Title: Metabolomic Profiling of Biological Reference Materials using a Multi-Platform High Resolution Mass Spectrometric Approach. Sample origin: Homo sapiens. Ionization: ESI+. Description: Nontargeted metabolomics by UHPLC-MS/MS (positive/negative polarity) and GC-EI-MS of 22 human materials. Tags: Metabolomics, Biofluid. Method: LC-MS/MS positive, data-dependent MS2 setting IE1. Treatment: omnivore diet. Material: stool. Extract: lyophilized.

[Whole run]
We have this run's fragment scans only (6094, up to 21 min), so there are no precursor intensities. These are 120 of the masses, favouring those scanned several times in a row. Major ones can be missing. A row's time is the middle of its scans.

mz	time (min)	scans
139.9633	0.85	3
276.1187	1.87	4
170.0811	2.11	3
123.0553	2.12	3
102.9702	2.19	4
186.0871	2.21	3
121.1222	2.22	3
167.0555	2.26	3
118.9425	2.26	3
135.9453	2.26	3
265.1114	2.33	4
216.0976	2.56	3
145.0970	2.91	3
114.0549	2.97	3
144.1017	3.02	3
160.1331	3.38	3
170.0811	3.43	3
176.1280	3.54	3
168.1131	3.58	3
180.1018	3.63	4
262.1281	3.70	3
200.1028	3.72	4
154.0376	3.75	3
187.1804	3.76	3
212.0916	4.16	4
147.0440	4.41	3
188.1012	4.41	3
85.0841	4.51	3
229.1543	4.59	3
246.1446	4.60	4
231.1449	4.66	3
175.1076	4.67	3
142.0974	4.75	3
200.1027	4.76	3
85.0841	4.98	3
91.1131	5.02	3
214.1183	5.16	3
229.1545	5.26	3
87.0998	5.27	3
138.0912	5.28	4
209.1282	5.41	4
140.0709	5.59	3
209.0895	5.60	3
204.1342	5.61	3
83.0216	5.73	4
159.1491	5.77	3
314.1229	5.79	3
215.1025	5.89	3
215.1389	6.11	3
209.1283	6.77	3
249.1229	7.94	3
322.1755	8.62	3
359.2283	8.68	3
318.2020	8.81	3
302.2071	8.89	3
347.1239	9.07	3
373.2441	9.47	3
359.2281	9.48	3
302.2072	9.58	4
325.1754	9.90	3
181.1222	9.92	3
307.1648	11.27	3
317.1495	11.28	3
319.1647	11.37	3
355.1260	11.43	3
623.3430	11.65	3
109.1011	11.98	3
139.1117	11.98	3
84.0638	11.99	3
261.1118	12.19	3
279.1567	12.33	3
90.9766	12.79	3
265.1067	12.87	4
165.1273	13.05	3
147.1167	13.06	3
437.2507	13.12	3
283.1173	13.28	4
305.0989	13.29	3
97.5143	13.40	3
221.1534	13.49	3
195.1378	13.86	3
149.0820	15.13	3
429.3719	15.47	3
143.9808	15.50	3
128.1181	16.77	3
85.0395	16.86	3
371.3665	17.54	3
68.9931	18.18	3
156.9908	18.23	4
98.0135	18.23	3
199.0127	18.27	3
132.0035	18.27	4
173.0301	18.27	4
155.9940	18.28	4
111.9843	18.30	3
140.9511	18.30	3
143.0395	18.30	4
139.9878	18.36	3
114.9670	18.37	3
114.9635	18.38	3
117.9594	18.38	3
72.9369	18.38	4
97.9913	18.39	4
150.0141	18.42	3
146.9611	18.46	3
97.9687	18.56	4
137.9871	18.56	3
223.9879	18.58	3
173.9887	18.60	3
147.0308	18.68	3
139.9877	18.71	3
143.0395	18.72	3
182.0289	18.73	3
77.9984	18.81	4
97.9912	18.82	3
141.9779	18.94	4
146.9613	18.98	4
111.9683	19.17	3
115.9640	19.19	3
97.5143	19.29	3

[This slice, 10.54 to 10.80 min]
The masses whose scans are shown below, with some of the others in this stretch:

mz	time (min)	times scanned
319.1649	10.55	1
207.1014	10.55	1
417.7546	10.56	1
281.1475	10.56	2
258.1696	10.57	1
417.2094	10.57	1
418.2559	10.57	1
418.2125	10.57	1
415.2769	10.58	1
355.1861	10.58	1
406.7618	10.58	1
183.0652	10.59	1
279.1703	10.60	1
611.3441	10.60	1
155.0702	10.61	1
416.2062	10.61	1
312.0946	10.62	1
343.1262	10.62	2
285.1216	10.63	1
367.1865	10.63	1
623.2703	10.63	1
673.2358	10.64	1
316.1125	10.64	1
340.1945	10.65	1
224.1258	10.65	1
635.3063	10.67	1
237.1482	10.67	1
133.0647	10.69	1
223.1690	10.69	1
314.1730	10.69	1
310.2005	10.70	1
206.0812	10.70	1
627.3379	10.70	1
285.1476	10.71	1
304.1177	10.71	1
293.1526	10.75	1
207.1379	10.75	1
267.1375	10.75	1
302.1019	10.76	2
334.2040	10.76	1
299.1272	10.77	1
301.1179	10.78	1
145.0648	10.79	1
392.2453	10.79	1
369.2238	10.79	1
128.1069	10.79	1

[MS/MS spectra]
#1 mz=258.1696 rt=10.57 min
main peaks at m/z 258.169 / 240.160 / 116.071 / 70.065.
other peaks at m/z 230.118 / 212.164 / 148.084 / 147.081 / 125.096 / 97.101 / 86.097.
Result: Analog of 3-hydroxynonanoyl proline (CCCCCCC(O)CC(=O)N1CCCC1C(=O)O); mass difference -14.0157, -CH2. 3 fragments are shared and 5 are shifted. So [M+H]+ of C13H23NO4. Most simply one CH2 fewer (demethylated form or lower homolog), position undetermined. The link is tentative.
Assigned peaks:
  m/z 258.169 precursor
  m/z 240.160 C13H22NO3+ loss of H2O
  m/z 212.164 C12H22NO2+ loss of CH2O2
  m/z 125.096 C8H13O+
  m/z 116.071 C5H10NO2+
  m/z 97.101 C7H13+
  m/z 70.065 C4H8N+

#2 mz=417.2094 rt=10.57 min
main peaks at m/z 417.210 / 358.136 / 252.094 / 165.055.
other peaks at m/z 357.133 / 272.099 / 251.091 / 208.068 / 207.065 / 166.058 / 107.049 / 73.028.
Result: Mass differences fit C3H9N to 358.136. Fragments with one fitting formula: 73.028 C3H5O2+. No confident formula. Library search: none.

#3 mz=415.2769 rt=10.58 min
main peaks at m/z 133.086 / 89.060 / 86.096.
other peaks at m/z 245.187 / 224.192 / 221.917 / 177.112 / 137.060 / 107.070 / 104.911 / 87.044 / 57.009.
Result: Fragments with one fitting formula: 137.060 C8H9O2+, 133.086 C6H13O3+, 107.070 C4H11O3+, 89.060 C4H9O2+, 87.044 C4H7O2+, 86.096 C5H12N+. No confident formula. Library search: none.

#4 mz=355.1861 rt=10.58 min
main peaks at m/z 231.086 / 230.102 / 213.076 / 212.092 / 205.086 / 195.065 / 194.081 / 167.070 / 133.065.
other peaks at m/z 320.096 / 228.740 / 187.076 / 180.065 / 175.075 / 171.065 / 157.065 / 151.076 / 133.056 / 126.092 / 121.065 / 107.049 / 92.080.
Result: Tentative composition C17H27N2O6+. Estimated probability 0.70.
Assigned peaks:
  m/z 231.086 C10H15O6+
  m/z 230.102 C10H16NO5+
  m/z 213.076 C10H13O5+
  m/z 212.092 C10H14NO4+
  m/z 205.086 C12H13O3+
  m/z 195.065 C10H11O4+
  m/z 194.081 C10H12NO3+
  m/z 187.076 C12H11O2+
  m/z 180.065 C9H10NO3+
  m/z 175.075 C11H11O2+
  m/z 171.065 C8H11O4+
  m/z 167.070 C9H11O3+
  m/z 157.065 C11H9O+
  m/z 151.076 C9H11O2+
  m/z 133.065 C9H9O+
  m/z 126.092 C7H12NO+
  m/z 121.065 C8H9O+
  m/z 107.049 C7H7O+

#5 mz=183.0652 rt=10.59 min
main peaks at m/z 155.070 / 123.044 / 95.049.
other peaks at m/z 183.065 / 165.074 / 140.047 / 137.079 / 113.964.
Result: Syringaldehyde, C9H10O4, [M+H]+, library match (level 2). SMILES COc1cc(C=O)cc(OC)c1O. Class: Phenols.
Assigned peaks:
  m/z 183.065 precursor
  m/z 155.070 C8H11O3+ loss of CO
  m/z 140.047 C7H8O3+•
  m/z 123.044 C7H7O2+ loss of C2H4O2
  m/z 95.049 C6H7O+ loss of C3H4O3

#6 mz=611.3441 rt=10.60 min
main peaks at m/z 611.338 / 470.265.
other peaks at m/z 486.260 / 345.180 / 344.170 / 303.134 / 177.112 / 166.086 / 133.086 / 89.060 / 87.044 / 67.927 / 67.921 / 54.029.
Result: Fragments with one fitting formula: 133.086 C6H13O3+, 89.060 C4H9O2+, 87.044 C4H7O2+. No confident formula. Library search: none.

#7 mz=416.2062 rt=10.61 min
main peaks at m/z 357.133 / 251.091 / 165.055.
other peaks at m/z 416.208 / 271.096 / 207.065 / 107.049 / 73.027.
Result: Tentative composition C23H30NO6+. Estimated probability 0.55.
Assigned peaks:
  m/z 416.208 precursor
  m/z 357.133 C20H21O6+ loss of C3H9N
  m/z 271.096 C16H15O4+
  m/z 251.091 C13H15O5+
  m/z 207.065 C11H11O4+
  m/z 165.055 C9H9O3+

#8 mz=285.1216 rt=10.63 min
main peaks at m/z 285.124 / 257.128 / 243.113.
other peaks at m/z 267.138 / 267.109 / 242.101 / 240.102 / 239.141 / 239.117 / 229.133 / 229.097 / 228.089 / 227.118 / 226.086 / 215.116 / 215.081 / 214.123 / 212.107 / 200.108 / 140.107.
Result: The ion is C16H17N2O3+. Estimated probability 0.99.
Candidates for C16H16N2O3 [M+H]+, with the chance of each:
  CCCc1cc(=O)[nH]c2c1C(=O)C1=C(NC=CC1C)C2=O (0.06)
  CCC1=C(C)C(=O)n2c1cc1c(C)c(C=O)c(C)n1c2=O (0.04)
  other (0.90)
Assigned peaks:
  m/z 285.124 precursor
  m/z 257.128 C15H17N2O2+ loss of CO
  m/z 243.113 C14H15N2O2+ loss of C2H2O
  m/z 240.102 C15H14NO2+ loss of CH3NO
  m/z 239.117 C15H15N2O+ loss of CH2O2
  m/z 229.133 C14H17N2O+ loss of C2O2
  m/z 229.097 C13H13N2O2+ loss of C3H4O
  m/z 226.086 C14H12NO2+ loss of C2H5NO
  m/z 215.081 C12H11N2O2+ loss of C4H6O
  m/z 214.123 C14H16NO+ loss of C2HNO2
  m/z 212.107 C14H14NO+ loss of C2H3NO2

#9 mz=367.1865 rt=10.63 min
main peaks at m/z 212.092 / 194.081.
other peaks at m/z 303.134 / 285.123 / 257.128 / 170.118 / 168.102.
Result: Tentative composition C18H27N2O6+. Estimated probability 0.51.
Assigned peaks:
  m/z 303.134 C16H19N2O4+
  m/z 257.128 C15H17N2O2+
  m/z 212.092 C10H14NO4+
  m/z 194.081 C10H12NO3+
  m/z 168.102 C9H14NO2+

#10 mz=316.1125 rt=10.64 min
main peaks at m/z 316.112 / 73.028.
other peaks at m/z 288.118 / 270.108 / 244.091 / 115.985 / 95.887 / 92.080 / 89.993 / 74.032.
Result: Mass differences fit CO to 288.118, CH2O2 to 270.108. Fragments with one fitting formula: 73.028 C3H5O2+. No confident formula. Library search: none.

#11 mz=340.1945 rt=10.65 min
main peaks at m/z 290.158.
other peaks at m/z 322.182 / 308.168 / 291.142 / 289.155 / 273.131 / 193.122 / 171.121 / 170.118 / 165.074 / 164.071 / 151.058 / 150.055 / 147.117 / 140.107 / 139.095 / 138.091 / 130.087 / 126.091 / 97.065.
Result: Tentative composition C17H27N2O5+. The selected precursor is its M+1 isotope peak.

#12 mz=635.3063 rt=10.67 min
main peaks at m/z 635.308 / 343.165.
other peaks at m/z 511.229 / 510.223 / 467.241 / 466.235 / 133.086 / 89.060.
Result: Tentative composition C34H43N4O8+. This spectrum alone may not be enough to confirm it. Estimated probability 0.63.
Assigned peaks:
  m/z 635.308 precursor
  m/z 510.223 C27H32N3O7+
  m/z 343.165 C19H23N2O4+

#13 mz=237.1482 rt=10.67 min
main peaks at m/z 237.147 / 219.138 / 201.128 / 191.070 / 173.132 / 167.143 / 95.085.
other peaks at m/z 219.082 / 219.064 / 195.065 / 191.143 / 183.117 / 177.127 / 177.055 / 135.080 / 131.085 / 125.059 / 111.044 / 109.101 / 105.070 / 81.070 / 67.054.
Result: The ion is C14H21O3+. Estimated probability 0.99.
Assigned peaks:
  m/z 237.147 precursor
  m/z 219.138 C14H19O2+ loss of H2O
  m/z 201.128 C14H17O+ loss of 2 H2O
  m/z 191.143 C13H19O+ loss of CH2O2
  m/z 183.117 C14H15+ loss of 3 H2O
  m/z 177.127 C12H17O+ loss of C2H4O2
  m/z 173.132 C13H17+ loss of CH2O2 + H2O
  m/z 167.143 C11H19O+ loss of C3H2O2
  m/z 135.080 C9H11O+
  m/z 131.085 C10H11+
  m/z 125.059 C7H9O2+
  m/z 111.044 C6H7O2+
  m/z 109.101 C8H13+
  m/z 105.070 C8H9+
  m/z 95.085 C7H11+
  m/z 81.070 C6H9+
  m/z 67.054 C5H7+

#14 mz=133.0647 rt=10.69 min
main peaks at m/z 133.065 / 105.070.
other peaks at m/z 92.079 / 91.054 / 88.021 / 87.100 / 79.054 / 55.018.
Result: The ion is C9H9O+. Estimated probability 1.00.
Assigned peaks:
  m/z 133.065 precursor
  m/z 105.070 C8H9+ loss of CO
  m/z 91.054 C7H7+ loss of C2H2O
  m/z 79.054 C6H7+ loss of C3H2O
  m/z 55.018 C3H3O+ loss of C6H6

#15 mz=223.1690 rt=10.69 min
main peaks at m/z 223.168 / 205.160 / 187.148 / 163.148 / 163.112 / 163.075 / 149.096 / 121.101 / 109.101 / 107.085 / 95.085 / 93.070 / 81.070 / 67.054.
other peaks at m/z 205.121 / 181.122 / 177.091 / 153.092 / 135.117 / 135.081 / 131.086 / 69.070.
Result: The ion is C14H23O2+. Estimated probability 1.00.
Assigned peaks:
  m/z 223.168 precursor
  m/z 187.148 C14H19+ loss of 2 H2O
  m/z 181.122 C11H17O2+ loss of C3H6
  m/z 163.148 C12H19+ loss of C2H4O2
  m/z 163.112 C11H15O+ loss of C3H8O
  m/z 153.092 C9H13O2+ loss of C5H10
  m/z 149.096 C10H13O+ loss of C4H10O
  m/z 135.117 C10H15+ loss of C4H8O2
  m/z 135.081 C9H11O+ loss of C5H12O
  m/z 121.101 C9H13+
  m/z 109.101 C8H13+
  m/z 107.085 C8H11+
  m/z 95.085 C7H11+
  m/z 93.070 C7H9+
  m/z 81.070 C6H9+
  m/z 69.070 C5H9+
  m/z 67.054 C5H7+

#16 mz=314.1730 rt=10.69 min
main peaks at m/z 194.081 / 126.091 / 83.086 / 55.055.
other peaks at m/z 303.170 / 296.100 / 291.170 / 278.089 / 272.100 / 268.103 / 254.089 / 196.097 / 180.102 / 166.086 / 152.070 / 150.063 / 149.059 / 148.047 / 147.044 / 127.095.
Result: Fragments with one fitting formula: 166.086 C9H12NO2+, 126.091 C7H12NO+, 83.086 C6H11+, 55.055 C4H7+. No confident formula. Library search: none.

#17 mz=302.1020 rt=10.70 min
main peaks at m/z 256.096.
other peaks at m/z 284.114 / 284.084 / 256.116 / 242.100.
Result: The ion is C16H16NO5+.

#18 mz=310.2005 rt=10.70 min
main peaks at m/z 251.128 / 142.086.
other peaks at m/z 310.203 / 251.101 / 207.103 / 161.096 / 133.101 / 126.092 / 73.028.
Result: Tentative composition C17H28NO4+. Estimated probability 0.81.
Assigned peaks:
  m/z 310.203 precursor
  m/z 251.128 C14H19O4+ loss of C3H9N
  m/z 161.096 C11H13O+
  m/z 142.086 C7H12NO2+
  m/z 133.101 C10H13+
  m/z 126.092 C7H12NO+
  m/z 73.028 C3H5O2+

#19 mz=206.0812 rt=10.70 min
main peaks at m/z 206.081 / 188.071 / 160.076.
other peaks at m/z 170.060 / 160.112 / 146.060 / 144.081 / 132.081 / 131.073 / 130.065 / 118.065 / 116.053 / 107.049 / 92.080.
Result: [M+H]+ of Indolelactic acid (C11H11NO3); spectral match. O=C(O)C(O)Cc1c[nH]c2ccccc12. Belongs to Indoles and derivatives.
Assigned peaks:
  m/z 206.081 precursor
  m/z 188.071 C11H10NO2+ loss of H2O
  m/z 170.060 C11H8NO+ loss of 2 H2O
  m/z 160.076 C10H10NO+ loss of CH2O2
  m/z 146.060 C9H8NO+ loss of C2H4O2
  m/z 144.081 C10H10N+ loss of CH2O3
  m/z 132.081 C9H10N+ from *Cc1c[nH]c2ccccc12
  m/z 130.065 C9H8N+ indolylmethyl (quinolinium)
  m/z 118.065 C8H8N+ from *c1c[nH]c2ccccc12

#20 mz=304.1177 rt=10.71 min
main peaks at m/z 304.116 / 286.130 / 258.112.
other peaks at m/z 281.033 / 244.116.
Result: The ion is C16H18NO5+. Estimated probability 0.95.
Assigned peaks:
  m/z 304.116 precursor
  m/z 258.112 C15H16NO3+ loss of CH2O2

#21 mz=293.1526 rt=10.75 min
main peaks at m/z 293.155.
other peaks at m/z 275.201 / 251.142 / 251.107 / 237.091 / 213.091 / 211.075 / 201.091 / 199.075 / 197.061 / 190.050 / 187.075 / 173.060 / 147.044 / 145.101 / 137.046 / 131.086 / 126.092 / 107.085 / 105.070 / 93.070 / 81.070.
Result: Tentative composition C20H21O2+. Estimated probability 0.89.
Assigned peaks:
  m/z 293.155 precursor
  m/z 251.107 C17H15O2+ loss of C3H6
  m/z 237.091 C16H13O2+ loss of C4H8
  m/z 213.091 C14H13O2+ loss of C6H8
  m/z 211.075 C14H11O2+ loss of C6H10
  m/z 201.091 C13H13O2+ loss of C7H8
  m/z 199.075 C13H11O2+ loss of C7H10
  m/z 197.061 C13H9O2+ loss of C7H12
  m/z 187.075 C12H11O2+
  m/z 173.060 C11H9O2+
  m/z 147.044 C9H7O2+
  m/z 145.101 C11H13+
  m/z 131.086 C10H11+
  m/z 107.085 C8H11+
  m/z 105.070 C8H9+
  m/z 93.070 C7H9+
  m/z 81.070 C6H9+

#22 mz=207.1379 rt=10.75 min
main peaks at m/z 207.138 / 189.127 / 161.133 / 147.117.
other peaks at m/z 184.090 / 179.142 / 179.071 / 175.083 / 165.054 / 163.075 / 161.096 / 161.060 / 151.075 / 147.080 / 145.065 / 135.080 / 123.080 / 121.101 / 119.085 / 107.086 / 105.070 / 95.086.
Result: The ion is C13H19O2+. Estimated probability 1.00.
Assigned peaks:
  m/z 207.138 precursor
  m/z 189.127 C13H17O+ loss of H2O
  m/z 179.142 C12H19O+ loss of CO
  m/z 163.075 C10H11O2+ loss of C3H8
  m/z 161.133 C12H17+ loss of CH2O2
  m/z 161.096 C11H13O+ loss of C2H6O
  m/z 151.075 C9H11O2+ loss of C4H8
  m/z 147.117 C11H15+ loss of C2H4O2
  m/z 147.080 C10H11O+ loss of C3H8O
  m/z 145.065 C10H9O+
  m/z 135.080 C9H11O+ loss of C4H8O
  m/z 123.080 C8H11O+ loss of C5H8O
  m/z 121.101 C9H13+ loss of C4H6O2
  m/z 119.085 C9H11+ loss of C4H8O2
  m/z 107.086 C8H11+
  m/z 105.070 C8H9+
  m/z 95.086 C7H11+

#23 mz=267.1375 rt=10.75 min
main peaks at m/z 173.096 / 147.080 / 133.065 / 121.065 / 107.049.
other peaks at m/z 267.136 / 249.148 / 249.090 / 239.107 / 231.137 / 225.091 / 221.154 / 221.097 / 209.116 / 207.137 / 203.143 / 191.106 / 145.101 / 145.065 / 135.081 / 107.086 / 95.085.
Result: The ion is C18H19O2+. Estimated probability 1.00.
Assigned peaks:
  m/z 267.136 precursor
  m/z 239.107 C16H15O2+ loss of C2H4
  m/z 225.091 C15H13O2+ loss of C3H6
  m/z 221.097 C16H13O+ loss of C2H6O
  m/z 191.106 C12H15O2+ loss of C6H4
  m/z 173.096 C12H13O+ loss of C6H6O
  m/z 147.080 C10H11O+
  m/z 145.101 C11H13+
  m/z 145.065 C10H9O+
  m/z 135.081 C9H11O+
  m/z 133.065 C9H9O+
  m/z 121.065 C8H9O+
  m/z 107.086 C8H11+
  m/z 107.049 C7H7O+
  m/z 95.085 C7H11+

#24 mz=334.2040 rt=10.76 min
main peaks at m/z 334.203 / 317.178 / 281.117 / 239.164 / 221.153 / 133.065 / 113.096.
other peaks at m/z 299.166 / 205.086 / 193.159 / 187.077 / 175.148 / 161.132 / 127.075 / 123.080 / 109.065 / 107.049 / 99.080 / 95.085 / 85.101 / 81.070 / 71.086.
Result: Mass differences fit NH3 to 317.178, H2O + NH3 to 299.166. Fragments with one fitting formula: 161.132 C12H17+, 127.075 C7H11O2+, 123.080 C8H11O+, 113.096 C7H13O+, 109.065 C7H9O+, 107.049 C7H7O+, 99.080 C6H11O+, 95.085 C7H11+, 85.101 C6H13+, 81.070 C6H9+, 71.086 C5H11+. No confident formula. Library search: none.

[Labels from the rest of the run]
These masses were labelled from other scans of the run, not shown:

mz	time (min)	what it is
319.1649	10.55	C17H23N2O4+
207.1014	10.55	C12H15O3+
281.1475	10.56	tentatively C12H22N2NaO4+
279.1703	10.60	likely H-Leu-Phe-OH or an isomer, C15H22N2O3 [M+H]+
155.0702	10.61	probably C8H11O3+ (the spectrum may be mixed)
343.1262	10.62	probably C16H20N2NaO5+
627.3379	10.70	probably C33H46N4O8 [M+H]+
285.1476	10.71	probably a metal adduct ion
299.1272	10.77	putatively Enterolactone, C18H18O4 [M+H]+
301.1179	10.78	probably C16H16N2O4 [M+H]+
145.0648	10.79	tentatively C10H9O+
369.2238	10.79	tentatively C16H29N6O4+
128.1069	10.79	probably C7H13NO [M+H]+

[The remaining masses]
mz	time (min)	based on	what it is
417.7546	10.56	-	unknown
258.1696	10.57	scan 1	probably C13H23NO4 [M+H]+
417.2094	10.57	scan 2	unknown
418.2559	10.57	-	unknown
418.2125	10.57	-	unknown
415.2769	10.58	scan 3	unknown
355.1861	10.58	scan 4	tentatively C17H27N2O6+
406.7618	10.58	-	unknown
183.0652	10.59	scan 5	putatively Syringaldehyde, C9H10O4 [M+H]+
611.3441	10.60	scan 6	unknown
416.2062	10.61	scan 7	tentatively C23H30NO6+
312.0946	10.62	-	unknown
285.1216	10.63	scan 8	C16H17N2O3+
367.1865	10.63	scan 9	tentatively C18H27N2O6+
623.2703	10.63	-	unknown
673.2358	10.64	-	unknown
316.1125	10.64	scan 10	unknown
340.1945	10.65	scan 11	perhaps an isotope peak of C17H27N2O5+
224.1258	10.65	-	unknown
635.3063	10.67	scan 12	tentatively C34H43N4O8+
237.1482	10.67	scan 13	C14H21O3+
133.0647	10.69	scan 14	C9H9O+
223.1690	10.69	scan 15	C14H23O2+
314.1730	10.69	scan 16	unknown
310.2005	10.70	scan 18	tentatively C17H28NO4+
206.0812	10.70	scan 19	putatively Indolelactic acid, C11H11NO3 [M+H]+
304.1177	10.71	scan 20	C16H18NO5+
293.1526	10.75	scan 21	tentatively C20H21O2+
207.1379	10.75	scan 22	C13H19O2+
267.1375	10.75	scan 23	C18H19O2+
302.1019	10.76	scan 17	probably C16H16NO5+
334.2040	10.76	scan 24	unknown
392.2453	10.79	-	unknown